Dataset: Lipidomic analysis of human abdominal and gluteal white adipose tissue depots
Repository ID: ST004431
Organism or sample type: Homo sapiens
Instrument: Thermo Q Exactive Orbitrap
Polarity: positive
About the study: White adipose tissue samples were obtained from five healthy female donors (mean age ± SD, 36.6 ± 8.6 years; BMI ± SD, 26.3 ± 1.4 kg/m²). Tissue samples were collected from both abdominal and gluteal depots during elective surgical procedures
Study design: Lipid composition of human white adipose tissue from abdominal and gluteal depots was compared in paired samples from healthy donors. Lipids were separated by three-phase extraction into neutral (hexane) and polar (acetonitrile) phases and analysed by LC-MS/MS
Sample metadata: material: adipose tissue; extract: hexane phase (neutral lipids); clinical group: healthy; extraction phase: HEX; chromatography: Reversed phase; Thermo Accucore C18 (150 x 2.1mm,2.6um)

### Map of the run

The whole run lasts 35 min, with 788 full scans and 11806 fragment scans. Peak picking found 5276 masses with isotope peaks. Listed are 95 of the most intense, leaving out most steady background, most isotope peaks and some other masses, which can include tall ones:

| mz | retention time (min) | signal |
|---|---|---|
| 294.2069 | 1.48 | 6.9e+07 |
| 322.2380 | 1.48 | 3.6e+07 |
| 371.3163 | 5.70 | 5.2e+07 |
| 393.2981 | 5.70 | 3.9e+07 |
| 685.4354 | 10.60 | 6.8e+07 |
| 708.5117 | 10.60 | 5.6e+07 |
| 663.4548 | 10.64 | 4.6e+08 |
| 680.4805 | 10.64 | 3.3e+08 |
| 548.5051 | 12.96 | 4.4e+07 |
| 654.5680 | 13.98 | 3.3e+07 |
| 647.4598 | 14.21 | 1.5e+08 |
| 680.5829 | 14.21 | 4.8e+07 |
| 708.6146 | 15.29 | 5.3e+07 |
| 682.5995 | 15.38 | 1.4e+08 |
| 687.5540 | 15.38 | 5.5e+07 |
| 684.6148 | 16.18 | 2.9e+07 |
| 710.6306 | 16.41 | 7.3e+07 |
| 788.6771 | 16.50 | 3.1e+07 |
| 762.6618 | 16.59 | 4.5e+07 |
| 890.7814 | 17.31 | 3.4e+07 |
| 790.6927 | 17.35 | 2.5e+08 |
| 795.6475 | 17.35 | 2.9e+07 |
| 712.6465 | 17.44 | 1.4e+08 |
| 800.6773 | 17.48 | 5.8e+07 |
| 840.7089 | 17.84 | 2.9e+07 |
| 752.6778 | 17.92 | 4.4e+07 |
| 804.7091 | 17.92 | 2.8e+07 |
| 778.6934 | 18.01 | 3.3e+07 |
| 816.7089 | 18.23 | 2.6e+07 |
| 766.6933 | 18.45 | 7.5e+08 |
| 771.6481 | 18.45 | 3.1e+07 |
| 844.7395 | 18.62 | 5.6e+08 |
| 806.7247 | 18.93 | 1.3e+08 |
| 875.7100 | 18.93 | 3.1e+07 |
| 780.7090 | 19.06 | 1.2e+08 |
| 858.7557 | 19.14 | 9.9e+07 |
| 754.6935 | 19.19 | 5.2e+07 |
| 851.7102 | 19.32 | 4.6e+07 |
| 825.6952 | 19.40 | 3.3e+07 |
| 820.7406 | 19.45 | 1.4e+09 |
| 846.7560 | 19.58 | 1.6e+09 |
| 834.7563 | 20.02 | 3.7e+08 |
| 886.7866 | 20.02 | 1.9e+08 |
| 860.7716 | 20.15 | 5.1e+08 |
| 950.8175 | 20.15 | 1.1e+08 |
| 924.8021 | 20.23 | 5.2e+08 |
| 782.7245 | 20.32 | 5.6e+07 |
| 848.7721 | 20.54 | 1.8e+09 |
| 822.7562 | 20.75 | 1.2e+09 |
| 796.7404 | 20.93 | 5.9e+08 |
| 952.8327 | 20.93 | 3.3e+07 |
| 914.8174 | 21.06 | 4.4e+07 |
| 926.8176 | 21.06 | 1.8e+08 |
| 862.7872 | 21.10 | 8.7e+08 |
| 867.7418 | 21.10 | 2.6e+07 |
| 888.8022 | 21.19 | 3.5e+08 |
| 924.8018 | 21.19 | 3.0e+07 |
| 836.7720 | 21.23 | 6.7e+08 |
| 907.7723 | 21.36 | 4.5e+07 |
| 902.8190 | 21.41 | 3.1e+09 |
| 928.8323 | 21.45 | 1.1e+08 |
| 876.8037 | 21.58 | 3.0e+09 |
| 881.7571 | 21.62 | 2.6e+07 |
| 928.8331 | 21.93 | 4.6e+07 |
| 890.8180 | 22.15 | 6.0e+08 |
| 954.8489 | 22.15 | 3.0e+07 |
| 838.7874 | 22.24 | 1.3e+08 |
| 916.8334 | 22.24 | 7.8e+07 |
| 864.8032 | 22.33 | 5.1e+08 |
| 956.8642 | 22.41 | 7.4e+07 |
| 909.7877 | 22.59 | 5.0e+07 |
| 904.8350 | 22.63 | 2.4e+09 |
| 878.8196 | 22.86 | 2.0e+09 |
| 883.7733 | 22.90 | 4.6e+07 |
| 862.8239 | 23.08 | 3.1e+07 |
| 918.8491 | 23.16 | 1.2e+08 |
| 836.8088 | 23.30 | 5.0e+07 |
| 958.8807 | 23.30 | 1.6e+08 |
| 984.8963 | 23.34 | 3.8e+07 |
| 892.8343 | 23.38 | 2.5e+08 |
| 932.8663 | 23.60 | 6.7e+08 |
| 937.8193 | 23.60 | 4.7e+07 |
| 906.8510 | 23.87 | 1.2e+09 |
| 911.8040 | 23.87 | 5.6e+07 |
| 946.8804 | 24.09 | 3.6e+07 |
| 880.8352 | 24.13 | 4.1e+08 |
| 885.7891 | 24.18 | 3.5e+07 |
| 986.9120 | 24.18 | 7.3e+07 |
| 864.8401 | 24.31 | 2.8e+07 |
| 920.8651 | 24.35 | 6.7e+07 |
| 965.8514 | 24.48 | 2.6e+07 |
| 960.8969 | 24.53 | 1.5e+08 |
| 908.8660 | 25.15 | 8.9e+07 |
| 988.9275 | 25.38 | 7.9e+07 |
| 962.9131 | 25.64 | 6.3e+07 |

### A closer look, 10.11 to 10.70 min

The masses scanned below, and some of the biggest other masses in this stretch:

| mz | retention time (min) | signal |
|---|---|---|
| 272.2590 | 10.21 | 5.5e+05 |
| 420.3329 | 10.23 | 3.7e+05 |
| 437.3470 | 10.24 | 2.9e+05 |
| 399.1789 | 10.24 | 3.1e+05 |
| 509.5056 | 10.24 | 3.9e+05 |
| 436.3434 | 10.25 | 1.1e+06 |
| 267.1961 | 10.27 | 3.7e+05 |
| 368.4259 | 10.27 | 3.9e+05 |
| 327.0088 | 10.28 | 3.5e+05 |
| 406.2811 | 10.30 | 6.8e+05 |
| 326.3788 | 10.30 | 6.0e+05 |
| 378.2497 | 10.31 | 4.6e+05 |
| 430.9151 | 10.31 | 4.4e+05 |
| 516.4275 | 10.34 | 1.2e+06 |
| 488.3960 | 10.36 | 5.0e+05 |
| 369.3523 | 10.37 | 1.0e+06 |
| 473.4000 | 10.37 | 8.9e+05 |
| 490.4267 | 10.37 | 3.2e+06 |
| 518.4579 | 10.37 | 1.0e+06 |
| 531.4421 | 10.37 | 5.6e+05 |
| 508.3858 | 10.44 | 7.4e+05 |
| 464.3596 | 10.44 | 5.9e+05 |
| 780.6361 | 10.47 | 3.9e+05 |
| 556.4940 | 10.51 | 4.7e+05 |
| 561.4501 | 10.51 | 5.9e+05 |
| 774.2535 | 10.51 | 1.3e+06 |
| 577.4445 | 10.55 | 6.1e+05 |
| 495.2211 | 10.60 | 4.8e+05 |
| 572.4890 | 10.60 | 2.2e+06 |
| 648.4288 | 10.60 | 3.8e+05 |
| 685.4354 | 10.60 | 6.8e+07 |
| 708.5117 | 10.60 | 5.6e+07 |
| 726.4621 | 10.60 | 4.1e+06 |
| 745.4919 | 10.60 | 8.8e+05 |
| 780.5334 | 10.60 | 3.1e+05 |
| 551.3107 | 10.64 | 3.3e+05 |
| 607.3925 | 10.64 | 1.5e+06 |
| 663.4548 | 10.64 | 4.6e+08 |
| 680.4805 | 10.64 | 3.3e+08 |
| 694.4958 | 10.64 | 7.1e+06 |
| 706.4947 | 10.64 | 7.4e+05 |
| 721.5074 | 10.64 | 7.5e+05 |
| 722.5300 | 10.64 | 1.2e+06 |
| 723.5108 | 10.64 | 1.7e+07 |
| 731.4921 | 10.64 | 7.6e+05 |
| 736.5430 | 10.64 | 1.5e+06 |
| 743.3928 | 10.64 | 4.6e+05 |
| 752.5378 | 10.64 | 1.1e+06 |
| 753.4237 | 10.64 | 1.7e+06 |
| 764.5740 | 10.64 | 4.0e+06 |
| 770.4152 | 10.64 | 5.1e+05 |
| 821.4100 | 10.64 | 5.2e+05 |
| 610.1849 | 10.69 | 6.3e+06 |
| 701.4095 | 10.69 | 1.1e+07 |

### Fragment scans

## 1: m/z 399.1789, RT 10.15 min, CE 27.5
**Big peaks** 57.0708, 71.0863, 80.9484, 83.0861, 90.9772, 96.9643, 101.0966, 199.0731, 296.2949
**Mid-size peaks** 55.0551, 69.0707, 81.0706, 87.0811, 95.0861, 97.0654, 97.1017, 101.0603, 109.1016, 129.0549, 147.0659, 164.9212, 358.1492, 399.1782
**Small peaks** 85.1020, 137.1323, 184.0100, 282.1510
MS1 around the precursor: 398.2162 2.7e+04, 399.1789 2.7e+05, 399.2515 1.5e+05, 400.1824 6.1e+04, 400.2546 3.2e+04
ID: The ion is C18H32KO7+. (p = 0.97) Likely class: Carboxylic acids and derivatives. Another ion of the same compound would help confirm this.

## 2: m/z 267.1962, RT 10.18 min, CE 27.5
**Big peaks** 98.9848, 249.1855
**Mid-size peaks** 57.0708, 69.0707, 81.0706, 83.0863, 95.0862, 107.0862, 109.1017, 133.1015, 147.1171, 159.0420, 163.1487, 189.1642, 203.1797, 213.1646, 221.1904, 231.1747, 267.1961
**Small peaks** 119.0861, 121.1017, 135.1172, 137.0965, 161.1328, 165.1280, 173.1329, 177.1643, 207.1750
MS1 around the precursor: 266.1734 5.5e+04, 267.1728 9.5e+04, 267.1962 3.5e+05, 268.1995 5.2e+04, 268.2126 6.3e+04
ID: Neutral losses: H2O to 249.1855, 2 H2O to 231.1747, CH2O2 to 221.1904, CH2O2 + H2O to 203.1797. Fragments: 249.1855 C16H25O2+, 231.1747 C16H23O+, 189.1642 C14H21+, 95.0862 C7H11+. The ion is C16H27O3+. (p = 0.96)

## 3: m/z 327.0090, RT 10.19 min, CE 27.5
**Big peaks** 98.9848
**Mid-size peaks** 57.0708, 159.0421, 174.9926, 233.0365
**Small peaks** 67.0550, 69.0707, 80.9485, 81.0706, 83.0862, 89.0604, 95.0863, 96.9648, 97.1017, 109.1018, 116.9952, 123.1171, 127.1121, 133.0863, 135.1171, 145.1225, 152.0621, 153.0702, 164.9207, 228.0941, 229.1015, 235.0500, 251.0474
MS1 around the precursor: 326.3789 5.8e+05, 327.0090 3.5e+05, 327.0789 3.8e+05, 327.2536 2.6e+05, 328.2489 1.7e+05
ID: Tentative composition C9H19Cl3O4P+. The spectrum may be mixed.

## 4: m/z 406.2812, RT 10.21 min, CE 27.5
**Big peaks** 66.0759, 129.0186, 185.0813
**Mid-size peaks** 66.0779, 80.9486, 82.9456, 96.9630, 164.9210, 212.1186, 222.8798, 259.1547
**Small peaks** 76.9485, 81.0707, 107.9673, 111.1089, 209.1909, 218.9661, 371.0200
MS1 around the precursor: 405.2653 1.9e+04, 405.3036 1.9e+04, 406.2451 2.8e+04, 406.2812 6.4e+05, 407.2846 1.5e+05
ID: Likely formula C20H36O7 ([M+NH4]+, ion C20H40NO7+).

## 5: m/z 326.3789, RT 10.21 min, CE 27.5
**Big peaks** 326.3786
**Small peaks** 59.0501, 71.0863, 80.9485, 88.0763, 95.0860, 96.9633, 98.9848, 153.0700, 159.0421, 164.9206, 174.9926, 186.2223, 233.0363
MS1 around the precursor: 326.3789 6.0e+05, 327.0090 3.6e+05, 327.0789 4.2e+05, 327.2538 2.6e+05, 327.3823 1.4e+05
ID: Tentative composition C22H48N+.

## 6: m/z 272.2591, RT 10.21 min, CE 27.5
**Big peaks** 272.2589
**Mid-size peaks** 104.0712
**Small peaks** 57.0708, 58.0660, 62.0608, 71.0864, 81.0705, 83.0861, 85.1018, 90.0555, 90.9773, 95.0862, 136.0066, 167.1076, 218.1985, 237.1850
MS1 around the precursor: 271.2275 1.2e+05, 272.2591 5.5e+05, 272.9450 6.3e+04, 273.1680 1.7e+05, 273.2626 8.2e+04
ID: Likely 2-(Dodecyldimethylammonio)acetate, CCCCCCCCCCCC[N+](C)(C)CC(=O)[O-] or a close isomer (C16H33NO2, [M+H]+). (p = 0.71)

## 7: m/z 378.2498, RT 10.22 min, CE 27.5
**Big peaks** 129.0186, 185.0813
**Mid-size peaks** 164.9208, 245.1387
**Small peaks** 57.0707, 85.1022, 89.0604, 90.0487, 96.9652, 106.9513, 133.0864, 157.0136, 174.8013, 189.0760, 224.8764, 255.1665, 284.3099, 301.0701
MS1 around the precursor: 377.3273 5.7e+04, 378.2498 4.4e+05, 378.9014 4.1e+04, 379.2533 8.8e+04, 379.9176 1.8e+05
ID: Fragments: 185.0813 C9H13O4+, 129.0186 C5H5O4+. [M+NH4]+ of C18H32O7, probably Tributyl citrate, CCCCOC(=O)CC(O)(CC(=O)OCCCC)C(=O)OCCCC. (p = 0.72). Likely class: Carboxylic acids and derivatives.
Structure candidates for C18H32O7 [M+NH4]+, most likely first:
  Tributyl citrate, CCCCOC(=O)CC(O)(CC(=O)OCCCC)C(=O)OCCCC, p=72%
  tris(2-methylpropyl) 2-hydroxypropane-1,2,3-tricarboxylate, CC(C)COC(=O)CC(O)(CC(=O)OCC(C)C)C(=O)OCC(C)C, p=5%
  dibutyl 2-(1-butylperoxyethenyl)-2-hydroxybutanedioate, C=C(OOCCCC)C(O)(CC(=O)OCCCC)C(=O)OCCCC, p=3%
  something else, p=20%

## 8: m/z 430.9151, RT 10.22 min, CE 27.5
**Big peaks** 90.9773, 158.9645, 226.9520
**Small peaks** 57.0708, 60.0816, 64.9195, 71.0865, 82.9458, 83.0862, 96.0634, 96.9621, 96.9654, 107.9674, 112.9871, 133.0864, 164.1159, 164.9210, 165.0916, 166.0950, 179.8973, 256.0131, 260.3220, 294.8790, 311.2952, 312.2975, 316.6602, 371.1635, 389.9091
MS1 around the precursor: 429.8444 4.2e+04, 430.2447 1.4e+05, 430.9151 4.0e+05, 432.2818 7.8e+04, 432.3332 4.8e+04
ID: Reads as salt cluster ion. (p = 0.84)

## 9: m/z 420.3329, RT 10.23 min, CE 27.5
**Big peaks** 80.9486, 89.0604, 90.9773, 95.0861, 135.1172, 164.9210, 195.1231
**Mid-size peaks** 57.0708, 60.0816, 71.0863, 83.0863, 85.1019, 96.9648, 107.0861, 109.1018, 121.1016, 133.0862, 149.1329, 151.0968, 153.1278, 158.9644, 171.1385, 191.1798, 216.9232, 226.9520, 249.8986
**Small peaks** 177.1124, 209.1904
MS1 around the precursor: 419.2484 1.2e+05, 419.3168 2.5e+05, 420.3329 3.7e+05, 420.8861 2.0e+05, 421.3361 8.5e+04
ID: Tentative composition C22H46NO6+. (p = 0.62)

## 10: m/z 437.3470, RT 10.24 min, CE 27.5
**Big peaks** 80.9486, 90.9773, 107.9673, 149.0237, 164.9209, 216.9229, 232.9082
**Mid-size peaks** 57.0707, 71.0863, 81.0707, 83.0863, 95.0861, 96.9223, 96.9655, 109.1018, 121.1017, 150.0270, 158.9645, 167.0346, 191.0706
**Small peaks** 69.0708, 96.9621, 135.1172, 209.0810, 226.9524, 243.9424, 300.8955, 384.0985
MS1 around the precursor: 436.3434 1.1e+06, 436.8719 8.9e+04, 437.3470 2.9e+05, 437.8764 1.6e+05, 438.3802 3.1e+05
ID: The ion is C26H46NO4+. The selected precursor is its M+1 isotope peak.

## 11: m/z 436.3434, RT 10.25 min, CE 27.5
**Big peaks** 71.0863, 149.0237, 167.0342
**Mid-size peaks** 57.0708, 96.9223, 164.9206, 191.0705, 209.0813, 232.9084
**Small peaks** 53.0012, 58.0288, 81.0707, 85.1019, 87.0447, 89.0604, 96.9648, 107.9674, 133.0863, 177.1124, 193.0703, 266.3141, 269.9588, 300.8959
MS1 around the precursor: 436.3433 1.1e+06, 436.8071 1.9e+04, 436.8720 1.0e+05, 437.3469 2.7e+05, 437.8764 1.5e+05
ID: Fragment formulas: 167.0342 C8H7O4+, 149.0237 C8H5O3+, 71.0863 C5H11+. Tentatively Diisononyl phthalate, CC(C)CCCCCCOC(=O)c1ccccc1C(=O)OCCCCCCC(C)C or a related isomer (C26H42O4, [M+NH4]+). (p = 0.68). Likely class: Benzene and substituted derivatives.
Structure candidates for C26H42O4 [M+NH4]+, most likely first:
  Diisononyl phthalate, CC(C)CCCCCCOC(=O)c1ccccc1C(=O)OCCCCCCC(C)C, p=27%
  3-O-pentadecyl 1-O-propyl benzene-1,3-dicarboxylate, CCCCCCCCCCCCCCCOC(=O)c1cccc(C(=O)OCCC)c1, p=3%
  Dinonyl phthalate, CCCCCCCCCOC(=O)c1ccccc1C(=O)OCCCCCCCCC, p=3%
  Octyl decyl phthalate, CCCCCCCCCCOC(=O)c1ccccc1C(=O)OCCCCCCCC, p=3%
  something else, p=64%

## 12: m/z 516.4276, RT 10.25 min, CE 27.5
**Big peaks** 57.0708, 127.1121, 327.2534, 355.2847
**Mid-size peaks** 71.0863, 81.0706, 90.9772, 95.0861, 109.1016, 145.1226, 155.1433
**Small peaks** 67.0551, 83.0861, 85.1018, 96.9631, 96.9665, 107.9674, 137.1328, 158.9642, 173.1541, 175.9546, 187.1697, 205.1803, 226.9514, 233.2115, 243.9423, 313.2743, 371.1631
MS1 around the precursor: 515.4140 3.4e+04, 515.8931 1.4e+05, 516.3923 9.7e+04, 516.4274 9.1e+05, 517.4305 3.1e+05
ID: Assigned ions: 327.2534 C19H35O4+, 127.1121 C8H15O+, 57.0708 C4H9+. The ion is C29H58NO6+. (p = 1.00) Likely class: Glycerolipids.

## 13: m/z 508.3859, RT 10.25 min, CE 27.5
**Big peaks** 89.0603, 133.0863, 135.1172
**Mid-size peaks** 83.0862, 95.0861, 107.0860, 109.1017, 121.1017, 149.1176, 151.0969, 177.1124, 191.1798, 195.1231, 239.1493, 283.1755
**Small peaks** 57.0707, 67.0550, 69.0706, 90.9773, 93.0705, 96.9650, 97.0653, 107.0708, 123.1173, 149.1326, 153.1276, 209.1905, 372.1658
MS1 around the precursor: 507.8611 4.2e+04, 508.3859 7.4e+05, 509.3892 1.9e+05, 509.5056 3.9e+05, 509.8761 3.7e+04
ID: Likely formula C26H50O8 ([M+NH4]+, ion C26H54NO8+). (p = 0.78)

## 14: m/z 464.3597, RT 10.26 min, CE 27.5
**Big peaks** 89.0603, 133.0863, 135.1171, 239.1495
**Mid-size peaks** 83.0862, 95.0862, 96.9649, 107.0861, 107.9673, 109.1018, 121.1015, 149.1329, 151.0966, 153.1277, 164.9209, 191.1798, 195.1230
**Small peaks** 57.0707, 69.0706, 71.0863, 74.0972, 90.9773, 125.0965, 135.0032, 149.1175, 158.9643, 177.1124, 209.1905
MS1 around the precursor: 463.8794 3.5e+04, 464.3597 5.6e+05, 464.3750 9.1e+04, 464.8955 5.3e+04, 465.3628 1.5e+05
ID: Tentative composition C24H50NO7+. This spectrum alone may not be enough to confirm it. (p = 0.81).
Structure candidates for C24H46O7 [M+NH4]+, most likely first:
  Tetraethylene glycol di(2-ethylhexanoate), CCCCC(CC)C(=O)OCCOCCOCCOCCOC(=O)C(CC)CCCC, p=48%
  2-[2-[2-(2-octanoyloxyethoxy)ethoxy]ethoxy]ethyl octanoate, CCCCCCCC(=O)OCCOCCOCCOCCOC(=O)CCCCCCC, p=3%
  something else, p=49%

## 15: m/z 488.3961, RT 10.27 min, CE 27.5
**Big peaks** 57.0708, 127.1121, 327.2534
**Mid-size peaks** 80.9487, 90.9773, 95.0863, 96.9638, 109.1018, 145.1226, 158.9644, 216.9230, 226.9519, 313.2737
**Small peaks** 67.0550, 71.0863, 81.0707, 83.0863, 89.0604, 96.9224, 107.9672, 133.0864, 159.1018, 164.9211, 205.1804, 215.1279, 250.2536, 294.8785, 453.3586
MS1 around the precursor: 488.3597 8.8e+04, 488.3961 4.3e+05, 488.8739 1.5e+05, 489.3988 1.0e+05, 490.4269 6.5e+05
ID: Tentative composition C27H54NO6+.

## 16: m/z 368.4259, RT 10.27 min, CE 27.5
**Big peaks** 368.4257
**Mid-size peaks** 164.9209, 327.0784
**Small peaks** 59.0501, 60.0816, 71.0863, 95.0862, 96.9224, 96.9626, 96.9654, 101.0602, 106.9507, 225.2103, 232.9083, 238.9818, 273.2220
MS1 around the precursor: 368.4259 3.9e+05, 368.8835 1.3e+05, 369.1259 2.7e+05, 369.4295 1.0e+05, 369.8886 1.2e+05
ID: Tentative composition C25H54N+.

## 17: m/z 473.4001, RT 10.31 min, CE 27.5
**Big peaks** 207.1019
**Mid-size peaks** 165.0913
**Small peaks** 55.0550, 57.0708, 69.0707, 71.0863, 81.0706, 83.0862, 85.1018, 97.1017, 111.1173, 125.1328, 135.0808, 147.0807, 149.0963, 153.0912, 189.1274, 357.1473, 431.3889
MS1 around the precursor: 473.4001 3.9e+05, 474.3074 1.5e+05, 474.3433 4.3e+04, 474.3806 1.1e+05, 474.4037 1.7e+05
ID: Level 2: alpha-TOCHOPHERYL ACETATE | C31H52O3 | [M+H]+ | Cc1c(C)c2c(c(C)c1OC(C)=O)CCC(C)(CCCC(C)CCCC(C)CCCC(C)C)O2 Chain, branch and double-bond positions are not determined. Compound class: Lipids and lipid-like molecules / Prenol lipids.

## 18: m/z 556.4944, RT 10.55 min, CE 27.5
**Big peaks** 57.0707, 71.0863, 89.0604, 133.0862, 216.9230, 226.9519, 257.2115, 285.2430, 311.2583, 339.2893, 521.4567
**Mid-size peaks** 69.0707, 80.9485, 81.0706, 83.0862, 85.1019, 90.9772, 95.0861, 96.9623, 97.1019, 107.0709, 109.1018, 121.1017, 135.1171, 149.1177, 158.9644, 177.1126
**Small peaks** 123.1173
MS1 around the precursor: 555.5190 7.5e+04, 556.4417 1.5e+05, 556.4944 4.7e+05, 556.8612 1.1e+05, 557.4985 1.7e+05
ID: Lipid: DG 30:1 (C33H62O5, [M+NH4]+).

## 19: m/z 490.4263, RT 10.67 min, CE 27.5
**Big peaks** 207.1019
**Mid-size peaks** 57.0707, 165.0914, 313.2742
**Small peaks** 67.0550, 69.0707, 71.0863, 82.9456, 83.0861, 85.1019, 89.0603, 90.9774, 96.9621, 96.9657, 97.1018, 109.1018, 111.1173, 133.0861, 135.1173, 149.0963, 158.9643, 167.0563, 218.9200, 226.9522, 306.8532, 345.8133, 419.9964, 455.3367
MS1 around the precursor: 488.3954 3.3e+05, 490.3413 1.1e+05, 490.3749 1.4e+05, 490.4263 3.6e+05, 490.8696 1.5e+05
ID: This mass peaks at the same time as that of scan 17, and together they fit one molecule, C31H52O3, as [M+H]+ there and [M+NH4]+ here. [M+NH4]+ of C31H52O3: alpha-TOCHOPHERYL ACETATE, CC(=O)Oc1c(C)c(C)c2c(c1C)CCC(C)(CCCC(C)CCCC(C)CCCC(C)C)O2, or an isomer much like it. (p = 0.95). Likely class: Prenol lipids.
Structure candidates for C31H52O3 [M+NH4]+, most likely first:
  alpha-TOCHOPHERYL ACETATE, CC(=O)Oc1c(C)c(C)c2c(c1C)CCC(C)(CCCC(C)CCCC(C)CCCC(C)C)O2, p=29%
  CCC(C)CCCC(C)CCCC(C)CCC1(C)CCc2c(C)c(OC(C)=O)c(C)c(C)c2O1, p=12%
  CC(=O)Oc1c(C)c(C)c2c(c1C)CCC(C)(CCCCC(C)CCCC(C)CCC(C)C)O2, p=11%
  CCCCCCCCCCCCCCCCC1(C)CCc2c(C)c(OC(C)=O)c(C)c(C)c2O1, p=8%
  something else, p=40%

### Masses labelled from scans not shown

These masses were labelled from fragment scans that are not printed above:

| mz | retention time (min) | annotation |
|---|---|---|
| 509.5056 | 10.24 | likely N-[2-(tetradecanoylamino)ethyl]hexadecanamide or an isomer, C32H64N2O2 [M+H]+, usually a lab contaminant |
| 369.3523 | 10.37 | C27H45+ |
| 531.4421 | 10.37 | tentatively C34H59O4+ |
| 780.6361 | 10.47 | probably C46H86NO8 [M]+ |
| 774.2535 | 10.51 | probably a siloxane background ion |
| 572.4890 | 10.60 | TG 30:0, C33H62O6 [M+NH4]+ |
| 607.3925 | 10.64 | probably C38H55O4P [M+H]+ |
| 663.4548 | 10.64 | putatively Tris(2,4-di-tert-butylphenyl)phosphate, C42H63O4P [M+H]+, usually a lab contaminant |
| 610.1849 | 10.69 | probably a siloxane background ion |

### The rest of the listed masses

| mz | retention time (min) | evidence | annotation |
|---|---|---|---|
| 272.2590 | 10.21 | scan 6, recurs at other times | likely 2-(Dodecyldimethylammonio)acetate or an isomer, C16H33NO2 [M+H]+, usually a lab contaminant (perhaps background, or a peak's tail) |
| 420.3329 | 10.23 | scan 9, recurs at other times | tentatively C22H46NO6+ (perhaps background, or a peak's tail) |
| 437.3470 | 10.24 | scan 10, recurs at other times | perhaps an isotope peak of C26H46NO4+ (perhaps background, or a peak's tail) |
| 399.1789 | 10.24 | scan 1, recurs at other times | probably C18H32KO7+ (perhaps background, or a peak's tail) |
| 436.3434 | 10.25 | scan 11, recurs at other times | tentatively Diisononyl phthalate or an isomer, C26H42O4 [M+NH4]+, usually a lab contaminant (perhaps background, or a peak's tail) |
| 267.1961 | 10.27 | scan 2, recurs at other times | C16H27O3+ (perhaps background, or a peak's tail) |
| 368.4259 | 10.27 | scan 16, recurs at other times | tentatively C25H54N+ (perhaps background, or a peak's tail) |
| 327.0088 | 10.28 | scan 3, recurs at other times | tentatively C9H19Cl3O4P+ (the spectrum may be mixed) (perhaps background, or a peak's tail) |
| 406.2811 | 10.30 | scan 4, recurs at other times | probably C20H36O7 [M+NH4]+ (perhaps background, or a peak's tail) |
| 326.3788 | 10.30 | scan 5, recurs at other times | tentatively C22H48N+ (perhaps background, or a peak's tail) |
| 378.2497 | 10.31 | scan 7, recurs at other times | likely Tributyl citrate, C18H32O7 [M+NH4]+, usually a lab contaminant (perhaps background, or a peak's tail) |
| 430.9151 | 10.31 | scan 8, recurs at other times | probably a salt cluster ion (perhaps background, or a peak's tail) |
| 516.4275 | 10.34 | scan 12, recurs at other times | C29H58NO6+ (perhaps background, or a peak's tail) |
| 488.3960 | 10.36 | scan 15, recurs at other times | tentatively C27H54NO6+ (perhaps background, or a peak's tail) |
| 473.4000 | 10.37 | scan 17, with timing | probably [M+H]+ of the molecule that gives 490.4267 (alpha-TOCHOPHERYL ACETATE or an isomer) |
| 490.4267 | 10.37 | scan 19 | alpha-TOCHOPHERYL ACETATE or an isomer, C31H52O3 [M+NH4]+ |
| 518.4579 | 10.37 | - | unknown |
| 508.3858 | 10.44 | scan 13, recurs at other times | probably C26H50O8 [M+NH4]+ (perhaps background, or a peak's tail) |
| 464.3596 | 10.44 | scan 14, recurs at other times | tentatively C24H50NO7+ (perhaps background, or a peak's tail) |
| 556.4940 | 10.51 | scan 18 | DG 30:1, C33H62O5 [M+NH4]+ |
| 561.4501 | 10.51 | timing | probably [M+Na]+ of the molecule that gives 556.4940 (DG 30:1) |
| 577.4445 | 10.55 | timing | probably [M+Na]+ of the molecule that gives 572.4890 (TG 30:0) |
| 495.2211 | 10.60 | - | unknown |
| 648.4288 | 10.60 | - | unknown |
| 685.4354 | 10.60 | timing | probably [M+Na]+ of the molecule that gives 663.4548 (putatively Tris(2,4-di-tert-butylphenyl)phosphate), usually a lab contaminant |
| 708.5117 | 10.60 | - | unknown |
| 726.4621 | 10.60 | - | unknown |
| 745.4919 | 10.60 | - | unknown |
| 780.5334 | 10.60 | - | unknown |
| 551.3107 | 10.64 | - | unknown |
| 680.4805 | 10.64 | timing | probably [M+NH4]+ of the molecule that gives 663.4548 (putatively Tris(2,4-di-tert-butylphenyl)phosphate), usually a lab contaminant |
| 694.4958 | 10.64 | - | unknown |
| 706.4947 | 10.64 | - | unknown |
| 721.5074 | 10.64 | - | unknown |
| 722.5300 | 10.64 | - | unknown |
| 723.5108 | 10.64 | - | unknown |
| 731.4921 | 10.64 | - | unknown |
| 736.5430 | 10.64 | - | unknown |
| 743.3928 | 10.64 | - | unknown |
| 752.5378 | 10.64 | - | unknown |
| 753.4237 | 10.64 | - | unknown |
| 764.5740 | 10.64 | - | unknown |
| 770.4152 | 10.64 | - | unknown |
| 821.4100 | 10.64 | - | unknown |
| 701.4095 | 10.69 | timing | probably [M+K]+ of the molecule that gives 663.4548 (putatively Tris(2,4-di-tert-butylphenyl)phosphate), usually a lab contaminant |

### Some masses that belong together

- At 10.37 min, 2 masses probably come from one molecule, alpha-TOCHOPHERYL ACETATE or an isomer (C31H52O3): 490.4267 [M+NH4]+ and 473.4000 [M+H]+.
- At 10.51 min, 2 masses probably come from one molecule, DG 30:1 (C33H62O5): 556.4940 [M+NH4]+ and 561.4501 [M+Na]+.
- At 10.60 min, 2 masses probably come from one molecule, TG 30:0 (C33H62O6): 572.4890 [M+NH4]+ and 577.4445 [M+Na]+.
- At 10.64 min, 4 masses probably come from one molecule, putatively Tris(2,4-di-tert-butylphenyl)phosphate (C42H63O4P), usually a lab contaminant: 663.4548 [M+H]+, 685.4354 [M+Na]+, 680.4805 [M+NH4]+ and 701.4095 [M+K]+.